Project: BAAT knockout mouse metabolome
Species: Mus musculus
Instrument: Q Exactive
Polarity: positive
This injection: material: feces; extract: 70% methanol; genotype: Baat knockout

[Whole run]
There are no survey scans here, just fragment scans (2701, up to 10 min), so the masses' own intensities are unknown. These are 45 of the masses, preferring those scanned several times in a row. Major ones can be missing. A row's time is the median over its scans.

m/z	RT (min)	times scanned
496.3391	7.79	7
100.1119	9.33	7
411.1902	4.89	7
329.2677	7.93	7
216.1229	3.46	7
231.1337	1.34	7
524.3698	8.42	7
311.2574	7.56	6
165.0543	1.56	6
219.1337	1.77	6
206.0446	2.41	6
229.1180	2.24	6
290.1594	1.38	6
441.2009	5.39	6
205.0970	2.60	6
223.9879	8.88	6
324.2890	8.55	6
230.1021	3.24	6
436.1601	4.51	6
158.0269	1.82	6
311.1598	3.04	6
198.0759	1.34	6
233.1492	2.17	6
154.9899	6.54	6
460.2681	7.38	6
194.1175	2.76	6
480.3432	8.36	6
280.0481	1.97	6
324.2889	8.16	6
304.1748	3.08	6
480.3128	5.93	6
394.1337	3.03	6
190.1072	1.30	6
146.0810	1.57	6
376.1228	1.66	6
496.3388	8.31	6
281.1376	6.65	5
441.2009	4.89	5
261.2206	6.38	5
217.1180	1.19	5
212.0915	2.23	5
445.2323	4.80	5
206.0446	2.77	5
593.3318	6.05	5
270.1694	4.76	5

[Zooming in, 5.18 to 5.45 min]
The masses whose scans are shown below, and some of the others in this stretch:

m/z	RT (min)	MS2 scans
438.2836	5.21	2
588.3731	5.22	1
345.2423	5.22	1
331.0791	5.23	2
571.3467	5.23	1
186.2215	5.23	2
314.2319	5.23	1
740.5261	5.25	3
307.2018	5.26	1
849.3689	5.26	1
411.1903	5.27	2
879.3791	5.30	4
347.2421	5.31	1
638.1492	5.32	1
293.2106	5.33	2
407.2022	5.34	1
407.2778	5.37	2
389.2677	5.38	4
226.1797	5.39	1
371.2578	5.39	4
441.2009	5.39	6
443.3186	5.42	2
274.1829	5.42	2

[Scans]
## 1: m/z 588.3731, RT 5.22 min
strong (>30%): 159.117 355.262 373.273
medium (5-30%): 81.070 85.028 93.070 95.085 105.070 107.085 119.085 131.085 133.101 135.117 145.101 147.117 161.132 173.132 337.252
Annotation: Ion C30H54NO10+, likely [M+NH4]+ of C30H50O10; structure open. Some main peaks are unassigned, so the spectrum may be mixed.

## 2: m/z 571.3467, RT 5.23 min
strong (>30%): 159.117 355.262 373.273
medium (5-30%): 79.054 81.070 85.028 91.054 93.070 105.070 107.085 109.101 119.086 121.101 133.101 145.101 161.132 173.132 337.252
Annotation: Comes out with scan 1, and together they fit one molecule, C30H50O10, as [M+NH4]+ there and [M+H]+ here. So this ion is probably C30H51O10+.
Candidates for C30H50O10 [M+H]+, with the chance of each: CC(CCC(=O)O)C1CCC2C3C(O)C(O)C4CC(OC5OC(CO)C(O)C(O)C5O)CCC4(C)C3CCC12C (10%) | CC(CCC(=O)O)C1CCC2C3C(O)C(OC4OC(CO)C(O)C(O)C4O)C4CC(O)CCC4(C)C3CCC12C (in silico) (6%) | none of these (84%)
Assigned peaks: m/z 79.054 C6H7+ | m/z 81.070 C6H9+ | m/z 85.028 C4H5O2+ | m/z 91.054 C7H7+ | m/z 93.070 C7H9+ | m/z 105.070 C8H9+ | m/z 107.085 C8H11+ | m/z 109.101 C8H13+ | m/z 119.086 C9H11+ | m/z 121.101 C9H13+ | m/z 133.101 C10H13+ | m/z 145.101 C11H13+ | m/z 159.117 C12H15+ | m/z 161.132 C12H17+ | m/z 173.132 C13H17+ | m/z 373.273 C24H37O3+

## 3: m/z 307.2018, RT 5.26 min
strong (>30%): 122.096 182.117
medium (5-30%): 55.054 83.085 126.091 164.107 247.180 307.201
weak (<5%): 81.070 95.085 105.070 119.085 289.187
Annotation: Ion formula probably C17H27N2O3+.
Assigned peaks: m/z 55.054 C4H7+ | m/z 83.085 C6H11+ | m/z 105.070 C8H9+ | m/z 122.096 C8H12N+ | m/z 126.091 C7H12NO+ | m/z 164.107 C10H14NO+ | m/z 182.117 C10H16NO2+ | m/z 247.180 C15H23N2O+ (loss of C2H4O2) | m/z 307.201 C17H27N2O3+ (precursor)

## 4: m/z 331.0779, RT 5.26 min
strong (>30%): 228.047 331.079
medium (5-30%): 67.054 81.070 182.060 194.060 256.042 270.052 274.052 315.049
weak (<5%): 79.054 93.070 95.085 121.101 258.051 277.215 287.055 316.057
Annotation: Ion formula probably C21H15O2S+. Possibly formed in the source. Some main peaks are unassigned, so the spectrum may be mixed.

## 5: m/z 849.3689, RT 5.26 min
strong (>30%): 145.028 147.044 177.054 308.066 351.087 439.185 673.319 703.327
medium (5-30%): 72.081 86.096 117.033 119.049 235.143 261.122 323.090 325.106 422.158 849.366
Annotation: Ion C47H53N4O11+, likely [M+H]+ of C47H52N4O11; structure open.
Assigned peaks: m/z 72.081 C4H10N+ | m/z 86.096 C5H12N+ | m/z 117.033 C8H5O+ | m/z 119.049 C8H7O+ | m/z 145.028 C9H5O2+ | m/z 147.044 C9H7O2+ | m/z 177.054 C10H9O3+ | m/z 235.143 C13H19N2O2+ | m/z 261.122 C14H17N2O3+ | m/z 308.066 C16H10N3O4+ | m/z 323.090 C19H15O5+ | m/z 325.106 C19H17O5+ | m/z 422.158 C24H24NO6+ | m/z 439.185 C24H27N2O6+ | m/z 849.366 C47H53N4O11+ (precursor)

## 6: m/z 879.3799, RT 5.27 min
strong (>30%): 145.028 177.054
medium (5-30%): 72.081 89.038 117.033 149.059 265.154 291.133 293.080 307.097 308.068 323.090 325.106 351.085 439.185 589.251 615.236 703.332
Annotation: Ion C48H55N4O12+, likely [M+H]+ of C48H54N4O12; structure open.
Assigned peaks: m/z 72.081 C4H10N+ | m/z 89.038 C7H5+ | m/z 117.033 C8H5O+ | m/z 145.028 C9H5O2+ | m/z 149.059 C9H9O2+ | m/z 177.054 C10H9O3+ | m/z 265.154 C14H21N2O3+ | m/z 291.133 C15H19N2O4+ | m/z 293.080 C18H13O4+ | m/z 325.106 C19H17O5+ | m/z 351.085 C20H15O6+ | m/z 439.185 C24H27N2O6+ | m/z 615.236 C39H35O7+ | m/z 703.332 C38H47N4O9+

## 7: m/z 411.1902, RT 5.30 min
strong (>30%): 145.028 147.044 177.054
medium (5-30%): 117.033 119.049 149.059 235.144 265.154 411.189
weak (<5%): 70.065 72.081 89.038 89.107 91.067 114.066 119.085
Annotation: Likely COc1cc(C=CC(=O)NCCCCNC(=O)C=Cc2ccc(O)cc2)ccc1O (C23H26N2O5, [M+H]+).
Candidates for C23H26N2O5 [M+H]+, with the chance of each: COc1cc(C=CC(=O)NCCCCNC(=O)C=Cc2ccc(O)cc2)ccc1O (73%) | Coumaroyl feruloylputrescine, COc1cc(C=CC(=O)N(CCCCN)C(=O)C=Cc2ccc(O)cc2)ccc1O (4%) | none of these (23%)
Assigned peaks: m/z 70.065 C4H8N+ | m/z 72.081 C4H10N+ | m/z 89.038 C7H5+ | m/z 117.033 C8H5O+ | m/z 119.049 C8H7O+ (piece *C=Cc1ccc(O)cc1) | m/z 145.028 C9H5O2+ | m/z 147.044 C9H7O2+ coumaroyl acylium | m/z 149.059 C9H9O2+ | m/z 177.054 C10H9O3+ feruloyl acylium | m/z 235.144 C13H19N2O2+ (piece *NCCCCNC(=O)C=Cc1ccc(O)cc1) | m/z 265.154 C14H21N2O3+ | m/z 411.189 C23H27N2O5+ (precursor)

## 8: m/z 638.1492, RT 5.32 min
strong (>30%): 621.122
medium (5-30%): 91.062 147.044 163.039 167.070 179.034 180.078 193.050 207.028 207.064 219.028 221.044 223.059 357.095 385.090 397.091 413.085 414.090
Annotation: Losses from the precursor: NH3 to 621.122.

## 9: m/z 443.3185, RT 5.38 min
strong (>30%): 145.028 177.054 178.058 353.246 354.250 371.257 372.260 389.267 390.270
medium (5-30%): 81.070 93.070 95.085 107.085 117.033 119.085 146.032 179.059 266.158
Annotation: Ion C24H44NO6+, likely [M+NH4]+ of C24H40O6; structure open. The selected precursor is its M+1 isotope peak.

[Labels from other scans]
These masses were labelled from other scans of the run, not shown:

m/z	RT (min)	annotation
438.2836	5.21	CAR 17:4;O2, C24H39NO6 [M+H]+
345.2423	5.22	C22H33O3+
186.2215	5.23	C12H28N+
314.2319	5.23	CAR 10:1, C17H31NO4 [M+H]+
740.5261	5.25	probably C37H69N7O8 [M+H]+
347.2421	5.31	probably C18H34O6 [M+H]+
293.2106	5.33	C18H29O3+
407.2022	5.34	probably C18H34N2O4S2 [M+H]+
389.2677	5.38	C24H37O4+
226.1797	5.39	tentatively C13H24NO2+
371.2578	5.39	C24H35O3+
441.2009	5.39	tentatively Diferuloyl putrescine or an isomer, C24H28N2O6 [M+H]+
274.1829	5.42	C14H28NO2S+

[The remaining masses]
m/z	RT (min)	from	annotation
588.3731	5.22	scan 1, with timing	probably [M+NH4]+ of the molecule that gives 571.3467 (C30H50O10)
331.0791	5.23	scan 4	tentatively C21H15O2S+ (the spectrum may be mixed)
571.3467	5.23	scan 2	probably C30H50O10 [M+H]+
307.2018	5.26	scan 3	tentatively C17H27N2O3+
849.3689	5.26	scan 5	probably C47H52N4O11 [M+H]+
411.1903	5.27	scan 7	likely COc1cc(C=CC(=O)NCCCCNC(=O)C=Cc2ccc(O)cc2)ccc1O, C23H26N2O5 [M+H]+
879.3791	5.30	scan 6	probably C48H54N4O12 [M+H]+
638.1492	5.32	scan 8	unknown
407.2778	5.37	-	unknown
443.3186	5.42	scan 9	perhaps an isotope peak of C24H44NO6+

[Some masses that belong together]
- At 5.23 min, 2 masses probably come from one molecule, C30H50O10: 571.3467 [M+H]+ and 588.3731 [M+NH4]+.